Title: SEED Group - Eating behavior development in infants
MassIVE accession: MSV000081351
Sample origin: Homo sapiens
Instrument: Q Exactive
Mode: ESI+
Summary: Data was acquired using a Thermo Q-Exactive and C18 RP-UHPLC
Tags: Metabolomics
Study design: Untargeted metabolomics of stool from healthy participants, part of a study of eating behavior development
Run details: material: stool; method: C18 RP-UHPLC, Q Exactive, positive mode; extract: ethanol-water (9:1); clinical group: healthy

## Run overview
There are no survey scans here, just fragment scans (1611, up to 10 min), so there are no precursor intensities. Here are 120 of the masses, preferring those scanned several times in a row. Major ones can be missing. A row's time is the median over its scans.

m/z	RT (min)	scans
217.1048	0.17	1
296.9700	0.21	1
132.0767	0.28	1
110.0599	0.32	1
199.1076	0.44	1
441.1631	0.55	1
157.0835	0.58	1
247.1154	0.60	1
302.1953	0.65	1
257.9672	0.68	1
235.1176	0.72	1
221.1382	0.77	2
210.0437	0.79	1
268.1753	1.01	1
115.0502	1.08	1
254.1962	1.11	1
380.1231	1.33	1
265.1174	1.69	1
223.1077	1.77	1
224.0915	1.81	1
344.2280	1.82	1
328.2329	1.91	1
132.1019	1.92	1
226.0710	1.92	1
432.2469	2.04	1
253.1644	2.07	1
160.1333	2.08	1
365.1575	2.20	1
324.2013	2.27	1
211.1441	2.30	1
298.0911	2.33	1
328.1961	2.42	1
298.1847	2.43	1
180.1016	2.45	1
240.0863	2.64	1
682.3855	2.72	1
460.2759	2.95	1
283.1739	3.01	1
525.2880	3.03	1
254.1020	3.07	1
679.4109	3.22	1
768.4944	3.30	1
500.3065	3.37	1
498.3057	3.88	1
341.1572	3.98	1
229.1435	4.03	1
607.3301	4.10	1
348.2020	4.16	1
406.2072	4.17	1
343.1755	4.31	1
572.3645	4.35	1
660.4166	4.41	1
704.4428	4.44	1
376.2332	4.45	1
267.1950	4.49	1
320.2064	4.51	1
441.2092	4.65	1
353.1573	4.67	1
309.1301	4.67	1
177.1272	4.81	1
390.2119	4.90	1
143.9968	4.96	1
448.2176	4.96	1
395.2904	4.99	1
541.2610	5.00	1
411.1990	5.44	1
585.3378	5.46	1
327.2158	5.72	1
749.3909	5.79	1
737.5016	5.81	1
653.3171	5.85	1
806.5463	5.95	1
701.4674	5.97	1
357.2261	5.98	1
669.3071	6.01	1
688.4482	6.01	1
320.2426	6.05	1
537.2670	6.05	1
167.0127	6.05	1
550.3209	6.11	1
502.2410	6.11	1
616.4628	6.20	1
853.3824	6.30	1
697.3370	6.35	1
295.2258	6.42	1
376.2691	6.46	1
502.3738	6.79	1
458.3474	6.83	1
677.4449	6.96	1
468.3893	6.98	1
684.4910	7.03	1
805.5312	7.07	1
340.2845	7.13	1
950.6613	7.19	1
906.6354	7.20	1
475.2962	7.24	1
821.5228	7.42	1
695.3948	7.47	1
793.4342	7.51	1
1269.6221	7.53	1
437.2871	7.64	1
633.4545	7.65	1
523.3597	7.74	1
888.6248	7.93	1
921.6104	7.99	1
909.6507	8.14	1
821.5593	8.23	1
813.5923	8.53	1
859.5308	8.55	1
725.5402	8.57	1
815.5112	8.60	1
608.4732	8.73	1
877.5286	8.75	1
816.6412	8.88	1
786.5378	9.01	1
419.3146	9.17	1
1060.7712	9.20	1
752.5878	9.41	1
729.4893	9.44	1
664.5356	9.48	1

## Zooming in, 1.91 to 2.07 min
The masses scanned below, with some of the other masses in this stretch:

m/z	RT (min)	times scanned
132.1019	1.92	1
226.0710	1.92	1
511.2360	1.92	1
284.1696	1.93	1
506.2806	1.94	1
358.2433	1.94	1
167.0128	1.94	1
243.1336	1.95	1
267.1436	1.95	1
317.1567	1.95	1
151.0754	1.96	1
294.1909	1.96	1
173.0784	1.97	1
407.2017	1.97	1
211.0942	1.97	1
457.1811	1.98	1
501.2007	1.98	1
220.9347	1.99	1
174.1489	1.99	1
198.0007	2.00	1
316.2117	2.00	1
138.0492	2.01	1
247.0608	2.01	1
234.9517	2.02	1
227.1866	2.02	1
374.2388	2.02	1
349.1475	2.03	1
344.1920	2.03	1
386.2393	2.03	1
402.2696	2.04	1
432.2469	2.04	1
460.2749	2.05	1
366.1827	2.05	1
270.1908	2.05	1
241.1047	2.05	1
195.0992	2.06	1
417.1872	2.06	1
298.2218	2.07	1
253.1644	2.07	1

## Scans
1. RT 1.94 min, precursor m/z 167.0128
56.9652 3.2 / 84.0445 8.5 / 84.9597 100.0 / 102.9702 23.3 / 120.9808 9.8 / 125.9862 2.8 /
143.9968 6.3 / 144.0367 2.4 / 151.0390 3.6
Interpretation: Likely inorganic or metal-containing ion. (p = 0.80)

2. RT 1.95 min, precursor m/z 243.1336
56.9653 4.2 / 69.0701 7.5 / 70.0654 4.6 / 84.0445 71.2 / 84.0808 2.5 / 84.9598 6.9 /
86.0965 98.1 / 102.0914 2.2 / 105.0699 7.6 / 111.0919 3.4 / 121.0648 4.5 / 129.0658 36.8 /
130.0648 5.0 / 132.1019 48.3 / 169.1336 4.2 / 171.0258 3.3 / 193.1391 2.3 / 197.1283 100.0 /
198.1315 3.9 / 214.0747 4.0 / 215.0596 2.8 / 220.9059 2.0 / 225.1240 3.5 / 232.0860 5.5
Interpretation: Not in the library, but it fragments like Pyroglutamylvaline (CC(C)C(NC(=O)C1CCC(=O)N1)C(=O)O) offset by +14.0157 = +CH2. That gives C11H18N2O4 ([M+H]+). Most simply one more CH2 (methylated form or homolog), position undetermined. The scaffold is a hypothesis.
Annotated peaks: m/z 225.1240 C11H17N2O3+ (H2O lost); m/z 197.1283 C10H17N2O2+ (CH2O2 lost); m/z 169.1336 C9H17N2O+ (C2H2O3 lost); m/z 132.1019 C6H14NO2+; m/z 129.0658 C5H9N2O2+; m/z 86.0965 C5H12N+; m/z 84.0808 C5H10N+; m/z 84.0445 C4H6NO+; m/z 70.0654 C4H8N+; m/z 69.0701 C5H9+

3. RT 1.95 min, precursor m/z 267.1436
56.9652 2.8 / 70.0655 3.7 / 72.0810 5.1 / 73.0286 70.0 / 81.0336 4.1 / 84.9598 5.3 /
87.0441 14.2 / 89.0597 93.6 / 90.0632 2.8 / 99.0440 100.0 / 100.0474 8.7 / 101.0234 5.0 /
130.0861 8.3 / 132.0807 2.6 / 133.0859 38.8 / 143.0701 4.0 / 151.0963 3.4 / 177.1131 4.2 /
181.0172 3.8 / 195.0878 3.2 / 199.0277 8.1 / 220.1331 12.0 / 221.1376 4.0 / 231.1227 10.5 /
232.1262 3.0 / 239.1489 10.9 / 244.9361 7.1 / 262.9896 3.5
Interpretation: Likely formula C11H22O7 ([M+H]+, ion C11H23O7+). (p = 0.82).
Chance of each structure for C11H22O7 [M+H]+: O=COCCOCCOCCOCCOCCO (in silico) (16%); none of these (84%)
Annotated peaks: m/z 239.1489 C10H23O6+ (CO lost); m/z 231.1227 C11H19O5+ (2 H2O lost); m/z 177.1131 C8H17O4+ (C3H6O3 lost); m/z 143.0701 C7H11O3+; m/z 101.0234 C4H5O3+; m/z 99.0440 C5H7O2+; m/z 89.0597 C4H9O2+; m/z 87.0441 C4H7O2+; m/z 81.0336 C5H5O+; m/z 73.0286 C3H5O2+

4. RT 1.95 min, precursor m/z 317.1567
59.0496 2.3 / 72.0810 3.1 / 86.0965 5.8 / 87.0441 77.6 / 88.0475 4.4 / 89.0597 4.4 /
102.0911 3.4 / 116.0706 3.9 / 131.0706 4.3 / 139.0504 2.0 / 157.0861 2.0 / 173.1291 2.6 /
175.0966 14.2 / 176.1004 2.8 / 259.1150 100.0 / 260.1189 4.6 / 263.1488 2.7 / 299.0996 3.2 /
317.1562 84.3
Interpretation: Best ion formula, uncertain: C13H26NaO7+. This ion alone may not settle the call. (p = 0.69).
Annotated peaks: m/z 317.1562 precursor; m/z 259.1150 C10H20NaO6+ (C3H6O lost); m/z 175.0966 C8H15O4+; m/z 131.0706 C6H11O3+; m/z 89.0597 C4H9O2+; m/z 87.0441 C4H7O2+

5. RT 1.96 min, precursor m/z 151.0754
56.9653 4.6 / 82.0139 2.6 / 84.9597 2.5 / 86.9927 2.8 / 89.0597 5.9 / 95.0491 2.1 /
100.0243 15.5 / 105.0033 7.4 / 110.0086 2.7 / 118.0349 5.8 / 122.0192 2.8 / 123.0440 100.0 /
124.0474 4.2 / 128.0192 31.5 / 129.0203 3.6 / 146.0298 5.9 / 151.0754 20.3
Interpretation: Best ion formula, uncertain: C9H11O2+. This ion alone may not settle the call. (p = 0.77).
Annotated peaks: m/z 151.0754 precursor; m/z 123.0440 C7H7O2+ (C2H4 lost)

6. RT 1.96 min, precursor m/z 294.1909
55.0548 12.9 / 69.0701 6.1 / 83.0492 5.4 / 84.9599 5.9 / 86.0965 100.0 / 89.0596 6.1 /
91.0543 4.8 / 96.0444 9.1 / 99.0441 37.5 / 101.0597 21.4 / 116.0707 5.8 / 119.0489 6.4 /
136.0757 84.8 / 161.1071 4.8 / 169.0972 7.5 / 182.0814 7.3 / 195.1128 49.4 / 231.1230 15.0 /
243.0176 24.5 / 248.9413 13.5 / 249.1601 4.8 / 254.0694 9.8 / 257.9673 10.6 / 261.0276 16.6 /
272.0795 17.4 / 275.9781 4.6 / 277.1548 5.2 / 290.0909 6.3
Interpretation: Best ion formula, uncertain: C13H28NO6+. This ion alone may not settle the call. (p = 0.82).
Annotated peaks: m/z 231.1230 C11H19O5+; m/z 136.0757 C8H10NO+; m/z 119.0489 C8H7O+; m/z 116.0707 C5H10NO2+; m/z 101.0597 C5H9O2+; m/z 99.0441 C5H7O2+; m/z 96.0444 C5H6NO+; m/z 91.0543 C7H7+; m/z 89.0596 C4H9O2+; m/z 86.0965 C5H12N+; m/z 83.0492 C5H7O+; m/z 69.0701 C5H9+; m/z 55.0548 C4H7+

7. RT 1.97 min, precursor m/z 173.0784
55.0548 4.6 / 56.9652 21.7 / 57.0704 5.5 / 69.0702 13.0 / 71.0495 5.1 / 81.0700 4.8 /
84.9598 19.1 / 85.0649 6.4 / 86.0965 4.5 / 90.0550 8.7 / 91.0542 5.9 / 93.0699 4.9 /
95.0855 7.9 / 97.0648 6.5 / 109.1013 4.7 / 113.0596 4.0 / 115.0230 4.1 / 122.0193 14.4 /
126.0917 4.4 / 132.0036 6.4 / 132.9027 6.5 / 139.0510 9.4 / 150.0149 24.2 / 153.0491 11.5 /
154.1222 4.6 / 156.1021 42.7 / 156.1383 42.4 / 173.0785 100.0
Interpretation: Small ions: 57.0704 C4H9+. No formula scored well. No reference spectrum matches.

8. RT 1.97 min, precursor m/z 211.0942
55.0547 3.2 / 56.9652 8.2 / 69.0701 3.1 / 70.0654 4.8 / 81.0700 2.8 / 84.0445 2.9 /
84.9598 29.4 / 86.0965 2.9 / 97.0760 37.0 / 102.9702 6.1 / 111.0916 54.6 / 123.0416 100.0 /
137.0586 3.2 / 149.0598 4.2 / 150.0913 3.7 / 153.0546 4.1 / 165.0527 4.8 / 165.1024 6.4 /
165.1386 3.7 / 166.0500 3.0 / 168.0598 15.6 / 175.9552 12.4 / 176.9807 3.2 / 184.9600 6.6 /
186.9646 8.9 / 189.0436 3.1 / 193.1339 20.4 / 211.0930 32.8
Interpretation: Best ion formula, uncertain: C9H16NaO4+. A better scan would help confirm this.

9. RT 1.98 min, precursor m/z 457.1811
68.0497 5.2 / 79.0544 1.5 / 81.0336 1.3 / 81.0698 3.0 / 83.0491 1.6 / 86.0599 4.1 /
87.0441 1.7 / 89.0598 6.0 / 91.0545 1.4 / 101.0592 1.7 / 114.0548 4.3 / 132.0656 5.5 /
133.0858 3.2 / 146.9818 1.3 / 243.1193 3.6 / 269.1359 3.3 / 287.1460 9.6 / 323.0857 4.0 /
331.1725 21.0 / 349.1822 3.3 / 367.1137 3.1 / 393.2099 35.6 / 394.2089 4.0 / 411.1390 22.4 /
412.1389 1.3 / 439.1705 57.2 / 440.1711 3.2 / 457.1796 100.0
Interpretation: Neutral losses: H2O to 439.1705, C2H6O to 411.1390. Small ions: 132.0656 C5H10NO3+, 114.0548 C5H8NO2+, 89.0598 C4H9O2+, 86.0599 C4H8NO+, 81.0698 C6H9+, 68.0497 C4H6N+. No formula scored well. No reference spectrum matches.

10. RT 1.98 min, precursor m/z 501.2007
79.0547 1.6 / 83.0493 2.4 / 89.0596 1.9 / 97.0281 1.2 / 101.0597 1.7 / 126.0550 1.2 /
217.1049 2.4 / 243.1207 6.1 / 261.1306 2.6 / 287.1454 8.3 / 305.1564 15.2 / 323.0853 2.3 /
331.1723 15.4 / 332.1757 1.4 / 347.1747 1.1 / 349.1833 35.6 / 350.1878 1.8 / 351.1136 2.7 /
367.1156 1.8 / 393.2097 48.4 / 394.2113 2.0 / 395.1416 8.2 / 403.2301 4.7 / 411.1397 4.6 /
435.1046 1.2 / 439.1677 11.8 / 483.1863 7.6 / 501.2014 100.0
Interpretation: Formula candidates: C21H33N4O8S+ 0.15. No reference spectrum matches.

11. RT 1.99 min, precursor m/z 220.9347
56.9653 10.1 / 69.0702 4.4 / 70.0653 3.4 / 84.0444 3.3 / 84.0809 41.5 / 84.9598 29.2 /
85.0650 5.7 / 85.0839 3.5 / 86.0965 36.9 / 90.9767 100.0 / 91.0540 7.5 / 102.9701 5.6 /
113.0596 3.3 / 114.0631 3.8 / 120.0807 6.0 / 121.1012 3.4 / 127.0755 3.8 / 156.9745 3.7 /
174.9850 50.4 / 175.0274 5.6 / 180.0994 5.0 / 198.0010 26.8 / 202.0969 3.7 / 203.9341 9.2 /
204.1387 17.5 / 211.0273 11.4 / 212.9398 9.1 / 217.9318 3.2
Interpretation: Likely inorganic or metal-containing ion. A better scan would help confirm this. (p = 0.78)

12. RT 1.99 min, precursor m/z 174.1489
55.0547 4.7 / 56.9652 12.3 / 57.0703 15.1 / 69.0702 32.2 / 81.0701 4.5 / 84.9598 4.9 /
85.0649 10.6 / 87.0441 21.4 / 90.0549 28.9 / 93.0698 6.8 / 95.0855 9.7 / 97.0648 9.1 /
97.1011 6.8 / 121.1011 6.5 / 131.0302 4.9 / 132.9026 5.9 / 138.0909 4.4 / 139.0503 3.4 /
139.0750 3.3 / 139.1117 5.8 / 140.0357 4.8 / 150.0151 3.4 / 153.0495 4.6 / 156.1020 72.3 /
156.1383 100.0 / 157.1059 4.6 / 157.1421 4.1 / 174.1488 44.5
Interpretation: [M+H]+ of C9H19NO2; best candidate, uncertain: 9-aminononanoic acid, NCCCCCCCCC(=O)O. (p = 0.61).
Chance of each structure for C9H19NO2 [M+H]+: 9-aminononanoic acid, NCCCCCCCCC(=O)O (61%); none of these (39%)
Annotated peaks: m/z 174.1488 precursor; m/z 156.1383 C9H18NO+ (H2O lost); m/z 139.1117 C9H15O+ (H2O + NH3 lost); m/z 121.1011 C9H13+ (2 H2O + NH3 lost); m/z 97.1011 C7H13+ (C2H7NO2 lost); m/z 97.0648 C6H9O+; m/z 95.0855 C7H11+; m/z 93.0698 C7H9+; m/z 90.0549 C3H8NO2+ (C6H12 lost); m/z 87.0441 C4H7O2+ (C5H13N lost); m/z 85.0649 C5H9O+ (C4H11NO lost); m/z 81.0701 C6H9+; m/z 69.0702 C5H9+; m/z 57.0703 C4H9+; m/z 55.0547 C4H7+

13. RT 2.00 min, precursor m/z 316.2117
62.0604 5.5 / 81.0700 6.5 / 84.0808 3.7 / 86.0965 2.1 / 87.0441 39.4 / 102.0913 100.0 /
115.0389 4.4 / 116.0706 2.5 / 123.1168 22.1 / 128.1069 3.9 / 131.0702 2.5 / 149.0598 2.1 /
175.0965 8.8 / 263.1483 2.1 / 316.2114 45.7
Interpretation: Likely formula C16H29NO5 ([M+H]+, ion C16H30NO5+). (p = 0.93). Likely class: Fatty Acyls.
Chance of each structure for C16H29NO5 [M+H]+: COC(=O)CCC(=O)OCCN1C(C)(C)CC(O)CC1(C)C (10%); CC1(C)CC(OC(=O)CCCC(=O)O)CC(C)(C)N1CCO (in silico) (4%); COC(=O)CCC(=O)OC1CC(C)(C)N(CCO)C(C)(C)C1 (in silico) (4%); none of these (82%)
Annotated peaks: m/z 316.2114 precursor; m/z 175.0965 C8H15O4+; m/z 123.1168 C9H15+; m/z 115.0389 C5H7O3+; m/z 102.0913 C5H12NO+; m/z 87.0441 C4H7O2+; m/z 81.0700 C6H9+; m/z 62.0604 C2H8NO+

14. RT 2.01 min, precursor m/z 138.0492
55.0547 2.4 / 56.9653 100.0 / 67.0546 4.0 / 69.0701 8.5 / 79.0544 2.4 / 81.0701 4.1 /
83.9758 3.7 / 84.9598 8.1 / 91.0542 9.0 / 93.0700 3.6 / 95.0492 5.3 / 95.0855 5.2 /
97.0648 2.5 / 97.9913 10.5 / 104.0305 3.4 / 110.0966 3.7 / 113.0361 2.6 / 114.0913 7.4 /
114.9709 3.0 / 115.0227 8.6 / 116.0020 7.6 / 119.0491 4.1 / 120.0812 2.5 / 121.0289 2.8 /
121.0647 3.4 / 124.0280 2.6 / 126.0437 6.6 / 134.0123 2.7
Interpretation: Small ions: 91.0542 C7H7+. No formula scored well. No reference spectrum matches.

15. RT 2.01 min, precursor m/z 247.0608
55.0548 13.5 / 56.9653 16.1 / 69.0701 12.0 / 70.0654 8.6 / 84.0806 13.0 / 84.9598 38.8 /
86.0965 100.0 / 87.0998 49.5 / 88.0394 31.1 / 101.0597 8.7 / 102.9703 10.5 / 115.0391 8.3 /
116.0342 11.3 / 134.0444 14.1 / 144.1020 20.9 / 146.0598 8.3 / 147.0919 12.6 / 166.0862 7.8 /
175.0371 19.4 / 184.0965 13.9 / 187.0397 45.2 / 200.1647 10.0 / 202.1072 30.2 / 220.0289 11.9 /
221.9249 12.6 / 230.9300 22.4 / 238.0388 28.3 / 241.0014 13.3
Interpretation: Neutral losses: C2H4O2 to 187.0397. Small ions: 116.0342 C4H6NO3+, 115.0391 C5H7O3+, 88.0394 C3H6NO2+, 86.0965 C5H12N+, 84.0806 C5H10N+, 70.0654 C4H8N+. No formula scored well. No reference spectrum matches.

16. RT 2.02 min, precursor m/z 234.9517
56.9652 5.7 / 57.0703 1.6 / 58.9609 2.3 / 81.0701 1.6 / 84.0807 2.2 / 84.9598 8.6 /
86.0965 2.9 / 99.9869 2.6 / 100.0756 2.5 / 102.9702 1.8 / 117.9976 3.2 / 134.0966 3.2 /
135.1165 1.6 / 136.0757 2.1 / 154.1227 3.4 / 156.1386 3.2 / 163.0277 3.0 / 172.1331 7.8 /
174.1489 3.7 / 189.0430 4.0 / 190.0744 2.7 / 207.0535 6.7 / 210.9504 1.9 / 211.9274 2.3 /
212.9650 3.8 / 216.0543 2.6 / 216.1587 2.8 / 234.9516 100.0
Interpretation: Likely inorganic or metal-containing ion. A better scan would help confirm this. (p = 0.78)

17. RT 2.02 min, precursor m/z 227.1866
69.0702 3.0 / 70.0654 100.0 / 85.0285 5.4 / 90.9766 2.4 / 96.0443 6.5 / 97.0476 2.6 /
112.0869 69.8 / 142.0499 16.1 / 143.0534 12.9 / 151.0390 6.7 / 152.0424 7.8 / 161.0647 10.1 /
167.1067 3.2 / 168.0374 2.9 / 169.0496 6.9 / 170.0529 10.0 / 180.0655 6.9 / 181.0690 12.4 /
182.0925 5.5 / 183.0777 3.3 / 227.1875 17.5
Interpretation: Best ion formula, uncertain: C11H23N4O+. This ion alone may not settle the call. (p = 0.88).
Annotated peaks: m/z 227.1875 precursor; m/z 112.0869 C5H10N3+; m/z 96.0443 C5H6NO+; m/z 70.0654 C4H8N+

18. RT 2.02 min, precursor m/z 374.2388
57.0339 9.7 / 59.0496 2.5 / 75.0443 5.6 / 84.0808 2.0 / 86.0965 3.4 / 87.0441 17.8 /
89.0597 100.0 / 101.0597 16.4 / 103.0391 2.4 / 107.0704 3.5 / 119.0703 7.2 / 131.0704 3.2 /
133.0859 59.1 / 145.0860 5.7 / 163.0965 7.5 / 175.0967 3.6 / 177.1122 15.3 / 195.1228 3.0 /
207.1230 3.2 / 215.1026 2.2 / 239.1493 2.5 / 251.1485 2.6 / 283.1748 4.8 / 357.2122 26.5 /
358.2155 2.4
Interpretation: Likely formula C15H32O9 ([M+NH4]+, ion C15H36NO9+). (p = 0.97). Likely class: Glycerolipids.
Chance of each structure for C15H32O9 [M+NH4]+: 1,3-bis[2-[2-(2-hydroxyethoxy)ethoxy]ethoxy]propan-2-ol, OCCOCCOCCOCC(O)COCCOCCOCCO (32%); OCCOCCOCC(COCCOCCO)OCCOCCO (7%); OCCOCCOCCOCCOCCOCCOCC(O)CO (4%); none of these (57%)
Annotated peaks: m/z 357.2122 C15H33O9+ (NH3 lost); m/z 283.1748 C12H27O7+ (C3H9NO2 lost); m/z 177.1122 C8H17O4+; m/z 163.0965 C7H15O4+; m/z 145.0860 C7H13O3+; m/z 119.0703 C5H11O3+; m/z 101.0597 C5H9O2+; m/z 89.0597 C4H9O2+; m/z 87.0441 C4H7O2+; m/z 75.0443 C3H7O2+; m/z 57.0339 C3H5O+

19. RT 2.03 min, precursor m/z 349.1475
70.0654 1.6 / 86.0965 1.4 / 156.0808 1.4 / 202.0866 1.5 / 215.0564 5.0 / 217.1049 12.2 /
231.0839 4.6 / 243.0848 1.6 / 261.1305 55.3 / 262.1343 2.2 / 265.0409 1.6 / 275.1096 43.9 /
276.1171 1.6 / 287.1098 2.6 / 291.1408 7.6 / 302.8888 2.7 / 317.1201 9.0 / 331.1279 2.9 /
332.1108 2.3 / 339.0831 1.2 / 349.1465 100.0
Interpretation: Likely formula C13H26O9 ([M+Na]+, ion C13H26NaO9+). This ion alone may not settle the call. (p = 0.77).
Annotated peaks: m/z 349.1465 precursor; m/z 317.1201 C12H22NaO8+ (CH4O lost); m/z 291.1408 C11H24NaO7+ (C2H2O2 lost); m/z 287.1098 C11H20NaO7+ (C2H6O2 lost); m/z 275.1096 C10H20NaO7+ (C3H6O2 lost); m/z 261.1305 C10H22NaO6+ (C3H4O3 lost); m/z 231.0839 C8H16NaO6+; m/z 217.1049 C8H18NaO5+

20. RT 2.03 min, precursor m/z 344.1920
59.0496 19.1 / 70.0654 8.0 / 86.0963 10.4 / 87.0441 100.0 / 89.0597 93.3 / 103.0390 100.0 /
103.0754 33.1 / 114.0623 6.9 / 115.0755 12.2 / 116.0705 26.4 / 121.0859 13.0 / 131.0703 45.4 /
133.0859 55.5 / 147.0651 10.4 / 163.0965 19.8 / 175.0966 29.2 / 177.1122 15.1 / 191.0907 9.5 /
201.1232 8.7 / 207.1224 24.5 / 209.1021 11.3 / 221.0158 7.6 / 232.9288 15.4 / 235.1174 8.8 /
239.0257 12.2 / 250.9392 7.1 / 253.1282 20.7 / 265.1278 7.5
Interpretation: Elutes with scan 19, and the two masses fit one molecule, C13H26O9, as [M+Na]+ there and [M+NH4]+ here. So this ion is probably C13H30NO9+.
Annotated peaks: m/z 265.1278 C11H21O7+; m/z 253.1282 C10H21O7+ (C3H9NO2 lost); m/z 235.1174 C10H19O6+; m/z 209.1021 C8H17O6+; m/z 207.1224 C9H19O5+; m/z 177.1122 C8H17O4+; m/z 175.0966 C8H15O4+; m/z 163.0965 C7H15O4+; m/z 147.0651 C6H11O4+; m/z 131.0703 C6H11O3+; m/z 121.0859 C5H13O3+; m/z 115.0755 C6H11O2+; m/z 103.0754 C5H11O2+; m/z 103.0390 C4H7O3+; m/z 89.0597 C4H9O2+; m/z 87.0441 C4H7O2+; m/z 59.0496 C3H7O+

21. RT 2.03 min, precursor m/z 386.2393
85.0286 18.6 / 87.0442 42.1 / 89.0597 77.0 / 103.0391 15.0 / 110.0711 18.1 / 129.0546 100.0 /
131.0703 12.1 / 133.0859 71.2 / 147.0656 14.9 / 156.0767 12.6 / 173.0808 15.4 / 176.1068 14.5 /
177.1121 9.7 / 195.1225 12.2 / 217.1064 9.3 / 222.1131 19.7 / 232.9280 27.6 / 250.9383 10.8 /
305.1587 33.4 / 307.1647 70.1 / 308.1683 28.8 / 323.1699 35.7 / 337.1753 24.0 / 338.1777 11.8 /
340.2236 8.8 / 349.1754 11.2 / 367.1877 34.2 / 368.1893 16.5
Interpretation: Small ions: 156.0767 C6H10N3O2+, 131.0703 C6H11O3+, 129.0546 C6H9O3+, 110.0711 C5H8N3+, 103.0391 C4H7O3+, 89.0597 C4H9O2+, 87.0442 C4H7O2+, 85.0286 C4H5O2+. Formula candidates: C17H32N5O5+ 0.08. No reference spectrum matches.

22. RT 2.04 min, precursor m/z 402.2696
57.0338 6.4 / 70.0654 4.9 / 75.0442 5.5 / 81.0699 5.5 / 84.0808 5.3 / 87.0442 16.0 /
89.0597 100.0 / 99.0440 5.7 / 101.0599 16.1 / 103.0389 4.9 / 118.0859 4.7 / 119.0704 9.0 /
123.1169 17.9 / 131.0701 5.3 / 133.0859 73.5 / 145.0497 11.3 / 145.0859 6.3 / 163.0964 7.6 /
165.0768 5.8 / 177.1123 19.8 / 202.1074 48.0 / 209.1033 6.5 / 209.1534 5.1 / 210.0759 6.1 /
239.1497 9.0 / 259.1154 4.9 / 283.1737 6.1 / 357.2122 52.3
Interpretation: Best ion formula, uncertain: C17H40NO9+. (p = 0.53).
Annotated peaks: m/z 357.2122 C15H33O9+ (C2H7N lost); m/z 239.1497 C10H23O6+; m/z 209.1534 C13H21O2+; m/z 202.1074 C9H16NO4+; m/z 177.1123 C8H17O4+; m/z 163.0964 C7H15O4+; m/z 145.0859 C7H13O3+; m/z 145.0497 C6H9O4+; m/z 131.0701 C6H11O3+; m/z 123.1169 C9H15+; m/z 119.0704 C5H11O3+; m/z 103.0389 C4H7O3+; m/z 101.0599 C5H9O2+; m/z 99.0440 C5H7O2+; m/z 89.0597 C4H9O2+; m/z 87.0442 C4H7O2+; m/z 81.0699 C6H9+; m/z 75.0442 C3H7O2+; m/z 57.0338 C3H5O+

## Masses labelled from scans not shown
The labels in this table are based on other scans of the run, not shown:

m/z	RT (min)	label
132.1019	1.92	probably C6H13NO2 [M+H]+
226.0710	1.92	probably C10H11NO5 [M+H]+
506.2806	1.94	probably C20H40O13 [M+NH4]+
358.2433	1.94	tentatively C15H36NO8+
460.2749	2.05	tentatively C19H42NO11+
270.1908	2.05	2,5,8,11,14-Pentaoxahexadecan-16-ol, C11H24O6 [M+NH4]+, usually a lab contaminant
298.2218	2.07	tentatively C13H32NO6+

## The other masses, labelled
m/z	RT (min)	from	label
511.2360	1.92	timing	probably [M+Na]+ of the molecule that gives 506.2806 (C20H40O13)
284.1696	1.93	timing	probably [M+NH4]+ of the molecule that gives 267.1436 (C11H22O7)
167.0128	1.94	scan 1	probably an inorganic or metal-containing ion
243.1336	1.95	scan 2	probably C11H18N2O4 [M+H]+
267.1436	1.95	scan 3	probably C11H22O7 [M+H]+
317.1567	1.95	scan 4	tentatively C13H26NaO7+
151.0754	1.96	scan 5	tentatively C9H11O2+
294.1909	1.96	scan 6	tentatively C13H28NO6+
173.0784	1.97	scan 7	not assigned
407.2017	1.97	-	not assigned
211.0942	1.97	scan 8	tentatively C9H16NaO4+
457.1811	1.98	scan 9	not assigned
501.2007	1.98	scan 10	not assigned
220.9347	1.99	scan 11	probably an inorganic or metal-containing ion
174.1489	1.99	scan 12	tentatively 9-aminononanoic acid, C9H19NO2 [M+H]+
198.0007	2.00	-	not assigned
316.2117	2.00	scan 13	probably C16H29NO5 [M+H]+
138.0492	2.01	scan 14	not assigned
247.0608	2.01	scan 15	not assigned
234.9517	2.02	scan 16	probably an inorganic or metal-containing ion
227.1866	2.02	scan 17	tentatively C11H23N4O+
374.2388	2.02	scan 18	probably C15H32O9 [M+NH4]+, in a PEG-type series, so probably a contaminant
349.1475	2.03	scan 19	probably C13H26O9 [M+Na]+
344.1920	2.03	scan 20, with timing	probably [M+NH4]+ of the molecule that gives 349.1475 (C13H26O9)
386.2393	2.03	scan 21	not assigned
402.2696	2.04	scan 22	tentatively C17H40NO9+
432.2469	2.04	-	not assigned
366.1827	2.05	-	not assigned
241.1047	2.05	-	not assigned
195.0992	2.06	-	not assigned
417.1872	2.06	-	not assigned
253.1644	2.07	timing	probably [M+H]+ of the molecule that gives 270.1908 (2,5,8,11,14-Pentaoxahexadecan-16-ol), usually a lab contaminant

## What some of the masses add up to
- At 1.94 min, 2 masses probably come from one molecule, C20H40O13: 506.2806 [M+NH4]+ and 511.2360 [M+Na]+.
- At 1.95 min, 2 masses probably come from one molecule, C11H22O7: 267.1436 [M+H]+ and 284.1696 [M+NH4]+.
- At 2.03 min, 2 masses probably come from one molecule, C13H26O9: 349.1475 [M+Na]+ and 344.1920 [M+NH4]+.
- At 2.05 min, 2 masses probably come from one molecule, 2,5,8,11,14-Pentaoxahexadecan-16-ol (C11H24O6), usually a lab contaminant: 270.1908 [M+NH4]+ and 253.1644 [M+H]+.